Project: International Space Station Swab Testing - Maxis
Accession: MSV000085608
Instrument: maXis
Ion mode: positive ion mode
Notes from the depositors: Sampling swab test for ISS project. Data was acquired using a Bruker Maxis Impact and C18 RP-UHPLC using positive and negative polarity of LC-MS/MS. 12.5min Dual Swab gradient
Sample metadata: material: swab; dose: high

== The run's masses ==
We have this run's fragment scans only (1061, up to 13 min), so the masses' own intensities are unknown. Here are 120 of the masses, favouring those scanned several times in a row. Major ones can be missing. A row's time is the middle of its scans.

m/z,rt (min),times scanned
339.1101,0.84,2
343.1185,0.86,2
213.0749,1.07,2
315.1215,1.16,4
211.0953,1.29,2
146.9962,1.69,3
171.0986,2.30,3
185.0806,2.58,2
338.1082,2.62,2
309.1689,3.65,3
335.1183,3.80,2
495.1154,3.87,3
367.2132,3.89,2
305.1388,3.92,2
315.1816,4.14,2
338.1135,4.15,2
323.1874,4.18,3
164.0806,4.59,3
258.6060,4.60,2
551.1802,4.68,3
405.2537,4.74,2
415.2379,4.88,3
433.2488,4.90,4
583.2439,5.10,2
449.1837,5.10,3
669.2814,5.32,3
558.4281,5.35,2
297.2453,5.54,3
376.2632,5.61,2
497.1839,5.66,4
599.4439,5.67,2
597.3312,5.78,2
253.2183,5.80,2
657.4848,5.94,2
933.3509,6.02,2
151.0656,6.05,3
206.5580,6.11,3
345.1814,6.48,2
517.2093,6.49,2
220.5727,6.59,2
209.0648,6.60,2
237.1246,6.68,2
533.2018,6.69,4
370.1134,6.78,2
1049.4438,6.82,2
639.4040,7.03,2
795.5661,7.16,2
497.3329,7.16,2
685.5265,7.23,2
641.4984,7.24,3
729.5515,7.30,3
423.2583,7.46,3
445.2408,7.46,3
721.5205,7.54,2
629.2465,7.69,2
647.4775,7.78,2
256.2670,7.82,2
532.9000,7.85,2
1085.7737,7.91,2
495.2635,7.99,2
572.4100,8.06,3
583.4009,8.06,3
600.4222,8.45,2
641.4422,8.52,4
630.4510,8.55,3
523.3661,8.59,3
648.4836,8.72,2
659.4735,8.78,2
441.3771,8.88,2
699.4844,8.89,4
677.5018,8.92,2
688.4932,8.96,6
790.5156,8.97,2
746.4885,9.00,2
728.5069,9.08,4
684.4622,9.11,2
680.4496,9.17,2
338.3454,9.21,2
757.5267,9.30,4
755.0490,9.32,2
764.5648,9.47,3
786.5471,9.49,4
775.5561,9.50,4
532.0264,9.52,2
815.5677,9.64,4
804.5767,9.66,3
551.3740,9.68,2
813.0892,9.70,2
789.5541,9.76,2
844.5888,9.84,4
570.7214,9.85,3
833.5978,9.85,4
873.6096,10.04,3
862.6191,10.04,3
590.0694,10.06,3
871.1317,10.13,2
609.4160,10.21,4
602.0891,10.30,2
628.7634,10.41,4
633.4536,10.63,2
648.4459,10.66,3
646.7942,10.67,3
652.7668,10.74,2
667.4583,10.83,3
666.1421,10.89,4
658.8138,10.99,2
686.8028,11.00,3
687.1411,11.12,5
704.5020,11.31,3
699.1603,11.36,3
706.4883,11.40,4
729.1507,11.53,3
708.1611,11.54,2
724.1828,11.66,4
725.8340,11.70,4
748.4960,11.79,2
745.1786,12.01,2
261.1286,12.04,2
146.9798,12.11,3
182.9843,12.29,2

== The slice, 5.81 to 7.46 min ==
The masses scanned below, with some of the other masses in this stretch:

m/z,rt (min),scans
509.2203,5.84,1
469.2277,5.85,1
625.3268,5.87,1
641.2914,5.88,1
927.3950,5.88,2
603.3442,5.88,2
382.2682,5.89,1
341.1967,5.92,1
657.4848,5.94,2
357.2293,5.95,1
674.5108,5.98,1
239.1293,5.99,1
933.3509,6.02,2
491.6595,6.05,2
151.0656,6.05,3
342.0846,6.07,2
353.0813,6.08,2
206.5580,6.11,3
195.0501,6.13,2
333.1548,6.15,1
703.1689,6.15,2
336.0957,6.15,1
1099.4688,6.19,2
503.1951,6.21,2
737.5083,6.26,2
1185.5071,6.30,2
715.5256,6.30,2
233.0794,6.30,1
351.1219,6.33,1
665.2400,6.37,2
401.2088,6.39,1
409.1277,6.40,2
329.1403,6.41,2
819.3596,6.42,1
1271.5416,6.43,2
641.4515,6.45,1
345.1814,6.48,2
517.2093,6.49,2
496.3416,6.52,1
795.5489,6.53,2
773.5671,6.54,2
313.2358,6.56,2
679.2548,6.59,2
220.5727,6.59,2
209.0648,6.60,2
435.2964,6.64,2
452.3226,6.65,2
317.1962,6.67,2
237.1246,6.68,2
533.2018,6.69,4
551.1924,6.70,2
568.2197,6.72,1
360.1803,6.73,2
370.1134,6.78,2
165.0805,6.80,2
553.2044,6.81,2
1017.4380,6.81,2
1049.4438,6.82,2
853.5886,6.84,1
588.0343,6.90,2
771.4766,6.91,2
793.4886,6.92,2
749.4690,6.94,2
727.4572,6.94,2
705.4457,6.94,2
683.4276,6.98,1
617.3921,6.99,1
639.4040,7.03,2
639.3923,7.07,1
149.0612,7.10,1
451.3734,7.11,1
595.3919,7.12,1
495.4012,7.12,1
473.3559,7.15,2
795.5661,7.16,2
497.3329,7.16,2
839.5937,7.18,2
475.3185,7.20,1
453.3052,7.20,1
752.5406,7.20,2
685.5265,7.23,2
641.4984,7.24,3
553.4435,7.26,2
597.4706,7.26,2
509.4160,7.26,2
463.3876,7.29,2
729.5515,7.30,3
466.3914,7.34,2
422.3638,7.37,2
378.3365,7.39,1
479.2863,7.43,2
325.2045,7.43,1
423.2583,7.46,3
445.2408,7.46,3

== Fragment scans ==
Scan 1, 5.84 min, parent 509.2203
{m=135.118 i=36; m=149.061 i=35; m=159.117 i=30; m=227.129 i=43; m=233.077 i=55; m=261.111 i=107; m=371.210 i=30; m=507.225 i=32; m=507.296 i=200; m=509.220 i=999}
Small ions: 135.118 C10H15+. No confident formula. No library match.

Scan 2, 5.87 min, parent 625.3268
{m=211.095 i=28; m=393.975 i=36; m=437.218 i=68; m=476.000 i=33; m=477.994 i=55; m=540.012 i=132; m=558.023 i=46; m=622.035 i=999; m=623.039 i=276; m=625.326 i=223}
Tentative composition C30H50NaO12+. Another ion of the same compound would help confirm this. Some main peaks are unassigned, so the spectrum may be mixed.

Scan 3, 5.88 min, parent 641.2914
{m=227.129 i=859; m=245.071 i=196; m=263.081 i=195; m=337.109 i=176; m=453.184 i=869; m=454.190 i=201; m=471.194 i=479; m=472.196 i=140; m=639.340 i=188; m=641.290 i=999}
Tentative composition C30H50KO12+. Another ion of the same compound would help confirm this.

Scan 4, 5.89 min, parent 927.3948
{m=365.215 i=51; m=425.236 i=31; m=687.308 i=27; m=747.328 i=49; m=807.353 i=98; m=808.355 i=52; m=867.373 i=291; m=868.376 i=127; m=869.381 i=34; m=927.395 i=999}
Precursor loses C2H4O2 to 867.373, C6H12O6 to 747.328. No confident formula. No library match.

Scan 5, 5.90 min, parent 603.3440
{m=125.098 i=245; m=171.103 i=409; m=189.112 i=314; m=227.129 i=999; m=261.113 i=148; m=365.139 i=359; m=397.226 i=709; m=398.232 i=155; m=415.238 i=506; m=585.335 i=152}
Tentative composition C30H51O12+.
Peak assignments:
  125.098 C8H13O+
  171.103 C9H15O3+
  189.112 C9H17O4+
  227.129 C12H19O4+
  261.113 C15H17O4+
  397.226 C21H33O7+
  415.238 C21H35O8+
  585.335 C30H49O11+ loss of H2O

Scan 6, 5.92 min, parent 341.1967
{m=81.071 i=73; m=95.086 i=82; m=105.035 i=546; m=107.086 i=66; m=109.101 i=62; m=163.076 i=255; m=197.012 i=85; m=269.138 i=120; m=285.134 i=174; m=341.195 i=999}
Precursor loses C4H8 to 285.134. Small ions: 95.086 C7H11+, 81.071 C6H9+. Tentative formulas, best first: C18H29O6+, score 0.49. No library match.

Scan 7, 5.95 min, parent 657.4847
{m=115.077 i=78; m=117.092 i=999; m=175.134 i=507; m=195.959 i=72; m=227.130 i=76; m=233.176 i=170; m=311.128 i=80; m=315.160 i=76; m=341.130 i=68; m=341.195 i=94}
Likely PPG (11), CC(O)COC(C)COC(C)COC(C)COC(C)COC(C)COC(C)COC(C)COC(C)COC(C)COC(C)CO (C33H68O12, [M+H]+). Estimated probability 0.76. Likely class: Organooxygen compounds. A better scan would help confirm this.
Peak assignments:
  115.077 C6H11O2+
  117.092 C6H13O2+
  175.134 C9H19O3+
  227.130 C12H19O4+
  233.176 C12H25O4+
  315.160 C19H23O4+
Candidates for C33H68O12 [M+H]+, with the chance of each:
  PPG (11), CC(O)COC(C)COC(C)COC(C)COC(C)COC(C)COC(C)COC(C)COC(C)COC(C)COC(C)CO (0.76)
  not listed (0.24)

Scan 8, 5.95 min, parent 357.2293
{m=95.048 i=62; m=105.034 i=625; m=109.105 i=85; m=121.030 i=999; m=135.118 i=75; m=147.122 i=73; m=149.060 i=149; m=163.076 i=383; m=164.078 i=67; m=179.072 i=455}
Small ions: 135.118 C10H15+. Tentative formulas, best first: C20H29N4O2+, score 0.14. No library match.

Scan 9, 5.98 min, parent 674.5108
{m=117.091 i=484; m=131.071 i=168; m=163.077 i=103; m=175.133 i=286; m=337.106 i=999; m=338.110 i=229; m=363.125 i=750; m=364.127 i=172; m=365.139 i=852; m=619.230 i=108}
Comes out with scan 7, and the two masses fit one molecule, C33H68O12, as [M+H]+ there and [M+NH4]+ here. From this scan alone: Tentative formulas, best first: C37H73NO7P+, score 0.52. Top candidate: [M+H]+ of C37H72NO7P. Assuming C37H73NO7P+: assigned product ions: 175.133 C9H19O3+, 163.077 C10H11O2+, 131.071 C6H11O3+, 117.091 C6H13O2+. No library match.

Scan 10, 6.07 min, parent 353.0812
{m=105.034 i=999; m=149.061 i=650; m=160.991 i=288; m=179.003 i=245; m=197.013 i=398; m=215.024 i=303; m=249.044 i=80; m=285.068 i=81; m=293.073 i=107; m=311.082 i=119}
Likely Diethylene glycol dibenzoate, O=C(OCCOCCOC(=O)c1ccccc1)c1ccccc1 (C18H18O5, [M+K]+). Estimated probability 0.87. Likely class: Benzene and substituted derivatives.
Peak assignments:
  105.034 C7H5O+ benzoyl
  149.061 C9H9O2+
  215.024 C14H8K+
Candidates for C18H18O5 [M+K]+, with the chance of each:
  Diethylene glycol dibenzoate, O=C(OCCOCCOC(=O)c1ccccc1)c1ccccc1 (0.87)
  not listed (0.13)

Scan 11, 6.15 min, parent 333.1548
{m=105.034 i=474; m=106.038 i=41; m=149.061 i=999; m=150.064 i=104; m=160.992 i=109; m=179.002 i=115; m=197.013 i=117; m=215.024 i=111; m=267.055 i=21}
Tentative composition C16H21N4O4+. This spectrum alone may not be enough to confirm it. Estimated probability 0.55.
Peak assignments:
  105.034 C7H5O+
  149.061 C9H9O2+
Candidates for C16H20N4O4 [M+H]+, with the chance of each:
  Glutaminyl-tryptophan, NC(=O)CCC(N)C(=O)NC(Cc1c[nH]c2ccccc12)C(=O)O (0.27)
  not listed (0.73)

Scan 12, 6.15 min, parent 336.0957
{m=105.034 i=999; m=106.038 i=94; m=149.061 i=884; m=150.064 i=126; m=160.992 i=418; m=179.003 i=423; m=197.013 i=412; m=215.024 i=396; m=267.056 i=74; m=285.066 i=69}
Probably not a sample metabolite as such: calcium adduct ion, CaC11H22NO8+. Estimated probability 0.53.

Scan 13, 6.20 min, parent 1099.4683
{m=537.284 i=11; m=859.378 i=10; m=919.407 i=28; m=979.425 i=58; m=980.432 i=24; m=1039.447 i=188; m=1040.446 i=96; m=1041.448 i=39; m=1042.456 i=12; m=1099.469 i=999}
Precursor loses C2H4O2 to 1039.447, C6H12O6 to 919.407. No confident formula. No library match.

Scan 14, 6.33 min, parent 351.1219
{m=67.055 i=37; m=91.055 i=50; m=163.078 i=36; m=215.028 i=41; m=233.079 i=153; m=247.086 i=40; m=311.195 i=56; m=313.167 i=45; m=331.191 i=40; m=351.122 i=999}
Ion formula C19H20NaO5+; adduct and structure open. Another ion of the same compound would help confirm this.

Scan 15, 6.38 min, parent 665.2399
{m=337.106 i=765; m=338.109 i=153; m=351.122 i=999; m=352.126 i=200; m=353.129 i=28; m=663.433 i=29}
Tentative formulas, best first: C30H42NaO15+, score 0.09; C27H41N2O17+, score 0.09. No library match.

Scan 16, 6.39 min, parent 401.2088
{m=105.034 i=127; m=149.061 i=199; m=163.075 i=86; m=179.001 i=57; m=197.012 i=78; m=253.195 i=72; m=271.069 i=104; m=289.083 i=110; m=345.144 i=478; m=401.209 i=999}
Precursor loses C4H8 to 345.144. No confident formula. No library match.

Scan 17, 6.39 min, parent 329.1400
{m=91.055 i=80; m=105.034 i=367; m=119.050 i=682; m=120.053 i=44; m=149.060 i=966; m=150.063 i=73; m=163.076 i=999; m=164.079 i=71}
Tentatively 2-(2-benzoyloxyethoxy)ethyl 4-methylbenzoate, Cc1ccc(C(=O)OCCOCCOC(=O)c2ccccc2)cc1 (C19H20O5, [M+H]+). Estimated probability 0.62.
Peak assignments:
  91.055 C7H7+
  105.034 C7H5O+
  119.050 C8H7O+
  149.060 C9H9O2+
  163.076 C10H11O2+
Candidates for C19H20O5 [M+H]+, with the chance of each:
  2-(2-benzoyloxyethoxy)ethyl 4-methylbenzoate, Cc1ccc(C(=O)OCCOCCOC(=O)c2ccccc2)cc1 (0.62)
  not listed (0.38)

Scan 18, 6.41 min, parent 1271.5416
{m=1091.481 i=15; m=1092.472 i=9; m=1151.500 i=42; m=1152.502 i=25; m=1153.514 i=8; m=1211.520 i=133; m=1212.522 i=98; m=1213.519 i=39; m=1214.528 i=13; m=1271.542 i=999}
Precursor loses C2H4O2 to 1211.520, C6H12O6 to 1091.481. No confident formula. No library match.

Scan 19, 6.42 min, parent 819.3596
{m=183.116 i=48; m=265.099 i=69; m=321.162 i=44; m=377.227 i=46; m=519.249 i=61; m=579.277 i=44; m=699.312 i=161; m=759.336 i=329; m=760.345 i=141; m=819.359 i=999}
Tentative composition C44H52N4NaO10+. Estimated probability 0.51.
Peak assignments:
  759.336 C42H48N4NaO8+ loss of C2H4O2
  819.359 precursor

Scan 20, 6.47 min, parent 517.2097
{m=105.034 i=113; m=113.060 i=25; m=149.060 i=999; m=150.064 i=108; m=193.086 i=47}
Tentative composition C27H33O10+. Estimated probability 0.90.
Peak assignments:
  105.034 C7H5O+
  149.060 C9H9O2+
  193.086 C11H13O3+

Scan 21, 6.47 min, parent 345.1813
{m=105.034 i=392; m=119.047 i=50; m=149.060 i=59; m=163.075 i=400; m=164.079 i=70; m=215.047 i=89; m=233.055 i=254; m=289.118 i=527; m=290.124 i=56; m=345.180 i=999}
C15H31NaO5P+; most likely C15H31O5P as [M+Na]+. No structure assigned. Estimated probability 0.72. Likely class: Organic phosphonic acids and derivatives. A better scan would help confirm this.
Peak assignments:
  105.034 C7H5O+
  149.060 C9H9O2+
  215.047 C7H13NaO4P+
  233.055 C7H15NaO5P+
  289.118 C11H23NaO5P+ loss of C4H8
  345.180 precursor
Candidates for C15H31O5P [M+Na]+, with the chance of each:
  butyl 3-dibutoxyphosphorylpropanoate, CCCCOC(=O)CCP(=O)(OCCCC)OCCCC (0.33)
  butyl 2-dibutoxyphosphorylpropanoate, CCCCOC(=O)C(C)P(=O)(OCCCC)OCCCC (0.05)
  not listed (0.62)

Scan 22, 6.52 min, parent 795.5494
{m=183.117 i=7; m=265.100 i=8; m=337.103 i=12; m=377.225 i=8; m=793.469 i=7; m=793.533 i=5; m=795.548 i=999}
Tentative composition C39H80NaO14+. Another ion of the same compound would help confirm this.

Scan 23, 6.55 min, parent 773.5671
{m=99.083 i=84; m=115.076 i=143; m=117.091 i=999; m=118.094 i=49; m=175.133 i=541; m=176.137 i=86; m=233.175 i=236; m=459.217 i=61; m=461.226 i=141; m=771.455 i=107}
Tentatively CC(O)COC(C)COC(C)COC(C)COC(C)COC(C)COC(C)COC(C)COC(C)COC(C)COC(C)COC(C)COC(C)CO (C39H80O14, [M+H]+). Estimated probability 0.59.
Peak assignments:
  99.083 C6H11O+
  115.076 C6H11O2+
  117.091 C6H13O2+
  175.133 C9H19O3+
  233.175 C12H25O4+
  461.226 C18H37O13+
Candidates for C39H80O14 [M+H]+, with the chance of each:
  CC(O)COC(C)COC(C)COC(C)COC(C)COC(C)COC(C)COC(C)COC(C)COC(C)COC(C)COC(C)COC(C)CO (0.59)
  not listed (0.41)

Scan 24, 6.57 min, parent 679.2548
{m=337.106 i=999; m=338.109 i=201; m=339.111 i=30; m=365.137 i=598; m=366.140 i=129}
Tentative formulas, best first: C40H39O10+, score 0.15. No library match.

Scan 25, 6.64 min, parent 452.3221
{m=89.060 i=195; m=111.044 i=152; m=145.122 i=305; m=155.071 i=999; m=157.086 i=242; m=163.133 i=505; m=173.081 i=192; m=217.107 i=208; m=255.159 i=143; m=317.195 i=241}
Tentatively Bis[2-(2-butoxyethoxy)ethyl] hexandioate, CCCCOCCOCCOC(=O)CCCCC(=O)OCCOCCOCCCC (C22H42O8, [M+NH4]+). Estimated probability 0.66.
Peak assignments:
  89.060 C4H9O2+
  111.044 C6H7O2+
  145.122 C8H17O2+
  155.071 C8H11O3+
  157.086 C8H13O3+
  163.133 C8H19O3+
  173.081 C8H13O4+
  217.107 C10H17O5+
Candidates for C22H42O8 [M+NH4]+, with the chance of each:
  Bis[2-(2-butoxyethoxy)ethyl] hexandioate, CCCCOCCOCCOC(=O)CCCCC(=O)OCCOCCOCCCC (0.66)
  bis[2-[2-(2-methylpropoxy)ethoxy]ethyl] hexanedioate, CC(C)COCCOCCOC(=O)CCCCC(=O)OCCOCCOCC(C)C (0.05)
  not listed (0.29)

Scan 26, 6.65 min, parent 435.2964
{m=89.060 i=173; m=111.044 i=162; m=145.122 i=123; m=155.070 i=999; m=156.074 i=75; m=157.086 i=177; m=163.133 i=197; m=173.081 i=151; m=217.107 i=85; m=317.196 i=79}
Appears at about the same time as scan 25, and together they fit one molecule, C22H42O8, as [M+NH4]+ there and [M+H]+ here. C22H42O8, seen as [M+H]+. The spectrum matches Bis[2-(2-butoxyethoxy)ethyl] hexandioate, C(CCC)OCCOCCOC(=O)CCCCC(=O)OCCOCCOCCCC (MSI level 2).
Peak assignments:
  89.060 C4H9O2+
  111.044 C6H7O2+
  145.122 C8H17O2+
  155.070 C8H11O3+
  157.086 C8H13O3+
  163.133 C8H19O3+
  173.081 C8H13O4+
  217.107 C10H17O5+
  317.196 C16H29O6+

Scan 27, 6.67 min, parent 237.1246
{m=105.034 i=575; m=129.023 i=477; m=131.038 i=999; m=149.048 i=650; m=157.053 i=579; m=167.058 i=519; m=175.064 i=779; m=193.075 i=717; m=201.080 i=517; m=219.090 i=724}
Tentative formulas, best first: C12H17N2O3+, score 0.36. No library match.

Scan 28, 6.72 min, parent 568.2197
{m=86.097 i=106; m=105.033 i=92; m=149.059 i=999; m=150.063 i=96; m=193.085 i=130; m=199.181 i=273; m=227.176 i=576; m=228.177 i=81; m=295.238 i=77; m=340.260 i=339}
C30H34NO10+; most likely C30H30O10 as [M+NH4]+. No structure assigned. A better scan would help confirm this. Estimated probability 0.91.
Peak assignments:
  105.033 C7H5O+
  149.059 C9H9O2+
  193.085 C11H13O3+
Candidates for C30H30O10 [M+NH4]+, with the chance of each:
  O=C(OCCOCCOC(=O)c1ccccc1C(=O)OCCOCCOC(=O)c1ccccc1)c1ccccc1 (in silico) (0.17)
  not listed (0.83)

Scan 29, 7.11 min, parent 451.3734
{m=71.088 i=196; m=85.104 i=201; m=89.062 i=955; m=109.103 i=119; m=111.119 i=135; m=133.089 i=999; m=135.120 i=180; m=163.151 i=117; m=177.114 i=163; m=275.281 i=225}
Small ions: 111.119 C8H15+, 109.103 C8H13+. No confident formula. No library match.

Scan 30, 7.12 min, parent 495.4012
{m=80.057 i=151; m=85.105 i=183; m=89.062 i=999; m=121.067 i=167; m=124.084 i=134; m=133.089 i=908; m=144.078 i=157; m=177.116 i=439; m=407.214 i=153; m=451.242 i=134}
Small ions: 89.062 C4H9O2+. Possible markers: 89.062 (polyethylene glycol unit). No confident formula. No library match.

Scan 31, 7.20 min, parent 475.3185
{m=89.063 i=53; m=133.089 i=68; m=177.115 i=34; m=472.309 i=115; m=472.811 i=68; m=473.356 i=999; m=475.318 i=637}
Tentative composition C27H43N2O5+. This spectrum alone may not be enough to confirm it. Some main peaks are unassigned, so the spectrum may be mixed.

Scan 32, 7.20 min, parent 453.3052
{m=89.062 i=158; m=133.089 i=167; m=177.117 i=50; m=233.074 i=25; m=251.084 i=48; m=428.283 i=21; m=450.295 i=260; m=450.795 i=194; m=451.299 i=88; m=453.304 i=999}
Small ions: 89.062 C4H9O2+. Possible markers: 89.062 (polyethylene glycol unit). No confident formula. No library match.

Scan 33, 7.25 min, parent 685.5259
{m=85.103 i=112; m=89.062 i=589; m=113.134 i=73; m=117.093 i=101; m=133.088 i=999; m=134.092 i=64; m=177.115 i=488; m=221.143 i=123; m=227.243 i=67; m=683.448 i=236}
Small ions: 117.093 C6H13O2+, 113.134 C8H17+. No confident formula. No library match.

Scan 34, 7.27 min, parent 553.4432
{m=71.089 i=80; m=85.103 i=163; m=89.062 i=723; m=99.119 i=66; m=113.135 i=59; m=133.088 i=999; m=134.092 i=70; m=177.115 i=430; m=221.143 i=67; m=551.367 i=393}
Small ions: 99.119 C7H15+, 85.103 C6H13+. No confident formula. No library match.

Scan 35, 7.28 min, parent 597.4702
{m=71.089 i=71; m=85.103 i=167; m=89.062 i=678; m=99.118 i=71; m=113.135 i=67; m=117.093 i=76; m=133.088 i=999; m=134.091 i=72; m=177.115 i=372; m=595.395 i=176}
Small ions: 117.093 C6H13O2+, 113.135 C8H17+, 99.118 C7H15+, 85.103 C6H13+. No confident formula. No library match.

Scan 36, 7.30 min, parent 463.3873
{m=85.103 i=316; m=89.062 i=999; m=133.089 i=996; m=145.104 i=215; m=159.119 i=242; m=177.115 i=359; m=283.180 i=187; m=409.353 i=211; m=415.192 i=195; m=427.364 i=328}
Precursor loses 2 H2O to 427.364, 3 H2O to 409.353. No confident formula. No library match.

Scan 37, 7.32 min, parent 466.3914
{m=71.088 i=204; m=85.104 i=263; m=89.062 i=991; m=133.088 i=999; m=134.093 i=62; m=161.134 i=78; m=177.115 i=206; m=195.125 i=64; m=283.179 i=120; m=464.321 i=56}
Small ions: 71.088 C5H11+. No confident formula. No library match.

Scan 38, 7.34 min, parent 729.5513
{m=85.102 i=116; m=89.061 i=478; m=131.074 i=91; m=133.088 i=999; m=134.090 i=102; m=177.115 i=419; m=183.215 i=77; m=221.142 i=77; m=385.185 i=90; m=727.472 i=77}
Small ions: 89.061 C4H9O2+, 85.102 C6H13+. Possible markers: 89.061 (polyethylene glycol unit). No confident formula. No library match.

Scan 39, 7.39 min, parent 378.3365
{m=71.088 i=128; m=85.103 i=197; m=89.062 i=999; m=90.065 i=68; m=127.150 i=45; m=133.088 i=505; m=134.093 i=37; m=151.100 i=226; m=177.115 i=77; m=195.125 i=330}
Small ions: 89.062 C4H9O2+, 85.103 C6H13+, 71.088 C5H11+. Possible markers: 89.062 (polyethylene glycol unit). No confident formula. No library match.

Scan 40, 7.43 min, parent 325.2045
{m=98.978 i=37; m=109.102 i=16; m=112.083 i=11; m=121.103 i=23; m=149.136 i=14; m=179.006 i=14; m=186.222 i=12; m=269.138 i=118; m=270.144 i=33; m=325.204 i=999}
Small ions: 121.103 C9H13+, 109.102 C8H13+. No confident formula. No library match.

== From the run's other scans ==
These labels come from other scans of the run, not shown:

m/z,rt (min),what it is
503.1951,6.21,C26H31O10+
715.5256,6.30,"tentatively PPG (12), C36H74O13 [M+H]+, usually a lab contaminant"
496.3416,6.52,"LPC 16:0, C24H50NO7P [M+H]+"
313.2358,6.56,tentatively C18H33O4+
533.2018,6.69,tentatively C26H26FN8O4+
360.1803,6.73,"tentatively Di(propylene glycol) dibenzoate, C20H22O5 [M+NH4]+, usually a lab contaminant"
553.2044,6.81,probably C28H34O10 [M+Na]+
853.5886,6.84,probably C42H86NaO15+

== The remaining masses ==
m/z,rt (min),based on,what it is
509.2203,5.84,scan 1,no label
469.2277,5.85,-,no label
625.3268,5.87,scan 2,tentatively C30H50NaO12+ (the spectrum may be mixed)
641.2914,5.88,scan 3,tentatively C30H50KO12+
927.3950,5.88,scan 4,no label
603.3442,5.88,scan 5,tentatively C30H51O12+
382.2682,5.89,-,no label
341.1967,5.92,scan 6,no label
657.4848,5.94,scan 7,"likely PPG (11), C33H68O12 [M+H]+, usually a lab contaminant"
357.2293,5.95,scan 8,no label
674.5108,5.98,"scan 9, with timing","probably [M+NH4]+ of the molecule that gives 657.4848 (likely PPG (11)), usually a lab contaminant"
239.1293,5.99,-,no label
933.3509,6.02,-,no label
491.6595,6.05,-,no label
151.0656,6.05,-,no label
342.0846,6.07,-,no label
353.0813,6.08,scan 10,"likely Diethylene glycol dibenzoate, C18H18O5 [M+K]+, usually a lab contaminant"
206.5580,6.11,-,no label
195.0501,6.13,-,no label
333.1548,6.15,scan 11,tentatively C16H21N4O4+
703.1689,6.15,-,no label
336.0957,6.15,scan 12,probably a calcium adduct ion
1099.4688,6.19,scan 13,no label
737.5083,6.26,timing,"probably [M+Na]+ of the molecule that gives 715.5256 (tentatively PPG (12)), usually a lab contaminant"
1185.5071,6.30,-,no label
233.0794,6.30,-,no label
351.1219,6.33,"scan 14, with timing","probably [M+Na]+ of the molecule that gives 329.1403 (tentatively 2-(2-benzoyloxyethoxy)ethyl 4-methylbenzoate), usually a lab contaminant"
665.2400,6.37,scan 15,no label
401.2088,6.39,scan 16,no label
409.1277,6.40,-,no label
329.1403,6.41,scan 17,"tentatively 2-(2-benzoyloxyethoxy)ethyl 4-methylbenzoate, C19H20O5 [M+H]+, usually a lab contaminant"
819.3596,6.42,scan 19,tentatively C44H52N4NaO10+
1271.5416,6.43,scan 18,no label
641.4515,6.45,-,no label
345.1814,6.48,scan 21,probably C15H31O5P [M+Na]+
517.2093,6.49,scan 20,tentatively C27H33O10+
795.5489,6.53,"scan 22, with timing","probably [M+Na]+ of the molecule that gives 773.5671 (C39H80O14), usually a lab contaminant"
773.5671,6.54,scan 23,"tentatively CC(O)COC(C)COC(C)COC(C)COC(C)COC(C)COC(C)COC(C)COC(C)COC(C)COC(C)COC(C)COC(C)CO, C39H80O14 [M+H]+, usually a lab contaminant"
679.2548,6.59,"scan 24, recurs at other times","no label (perhaps background, or a peak's tail)"
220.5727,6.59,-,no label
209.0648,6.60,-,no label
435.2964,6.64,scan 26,"putatively Bis[2-(2-butoxyethoxy)ethyl] hexandioate, C22H42O8 [M+H]+, usually a lab contaminant"
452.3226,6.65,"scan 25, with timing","probably [M+NH4]+ of the molecule that gives 435.2964 (putatively Bis[2-(2-butoxyethoxy)ethyl] hexandioate), usually a lab contaminant"
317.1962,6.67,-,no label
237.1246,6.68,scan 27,no label
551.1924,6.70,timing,probably [M+H]+ of the molecule that gives 568.2197 (C30H30O10)
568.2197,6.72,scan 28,probably C30H30O10 [M+NH4]+
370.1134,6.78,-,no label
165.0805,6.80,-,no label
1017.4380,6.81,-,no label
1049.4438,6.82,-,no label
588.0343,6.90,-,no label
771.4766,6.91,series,"probably a PEG-type polymer or detergent, one of a series 44.026 Da apart in neutral mass"
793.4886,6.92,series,"probably a PEG-type polymer or detergent, one of a series 44.026 Da apart in neutral mass"
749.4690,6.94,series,"probably a PEG-type polymer or detergent, one of a series 44.026 Da apart in neutral mass"
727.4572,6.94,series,"probably a PEG-type polymer or detergent, one of a series 44.026 Da apart in neutral mass"
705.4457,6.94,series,"probably a PEG-type polymer or detergent, one of a series 44.026 Da apart in neutral mass"
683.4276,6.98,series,"probably a PEG-type polymer or detergent, one of a series 44.026 Da apart in neutral mass"
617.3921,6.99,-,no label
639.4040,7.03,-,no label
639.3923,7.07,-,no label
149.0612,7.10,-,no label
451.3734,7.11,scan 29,no label
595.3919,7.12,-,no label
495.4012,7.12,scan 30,no label
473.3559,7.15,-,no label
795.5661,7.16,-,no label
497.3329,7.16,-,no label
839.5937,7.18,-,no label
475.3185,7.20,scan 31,tentatively C27H43N2O5+ (the spectrum may be mixed)
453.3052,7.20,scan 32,no label
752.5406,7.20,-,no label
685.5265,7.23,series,"probably a PEG-type polymer or detergent, one of a series 44.026 Da apart in neutral mass"
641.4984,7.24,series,"probably a PEG-type polymer or detergent, one of a series 44.026 Da apart in neutral mass"
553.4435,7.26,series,"probably a PEG-type polymer or detergent, one of a series 44.026 Da apart in neutral mass"
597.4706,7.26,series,"probably a PEG-type polymer or detergent, one of a series 44.026 Da apart in neutral mass"
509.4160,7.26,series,"probably a PEG-type polymer or detergent, one of a series 44.026 Da apart in neutral mass"
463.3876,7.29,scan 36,no label
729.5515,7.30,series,"probably a PEG-type polymer or detergent, one of a series 44.026 Da apart in neutral mass"
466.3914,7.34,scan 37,no label
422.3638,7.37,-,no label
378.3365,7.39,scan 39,no label
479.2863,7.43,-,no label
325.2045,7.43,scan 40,no label
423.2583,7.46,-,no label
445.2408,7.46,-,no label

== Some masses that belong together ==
- At 5.94 min, 2 masses probably come from one molecule, likely PPG (11) (C33H68O12), usually a lab contaminant: 657.4848 [M+H]+ and 674.5108 [M+NH4]+.
- At 6.30 min, 2 masses probably come from one molecule, tentatively PPG (12) (C36H74O13), usually a lab contaminant: 715.5256 [M+H]+ and 737.5083 [M+Na]+.
- At 6.41 min, 2 masses probably come from one molecule, tentatively 2-(2-benzoyloxyethoxy)ethyl 4-methylbenzoate (C19H20O5), usually a lab contaminant: 329.1403 [M+H]+ and 351.1219 [M+Na]+.
- At 6.54 min, 2 masses probably come from one molecule, tentatively CC(O)COC(C)COC(C)COC(C)COC(C)COC(C)COC(C)COC(C)COC(C)COC(C)COC(C)COC(C)COC(C)CO (C39H80O14), usually a lab contaminant: 773.5671 [M+H]+ and 795.5489 [M+Na]+.
- At 6.64 min, 2 masses probably come from one molecule, putatively Bis[2-(2-butoxyethoxy)ethyl] hexandioate (C22H42O8), usually a lab contaminant: 435.2964 [M+H]+ and 452.3226 [M+NH4]+.
- At 6.72 min, 2 masses probably come from one molecule, C30H30O10: 568.2197 [M+NH4]+ and 551.1924 [M+H]+.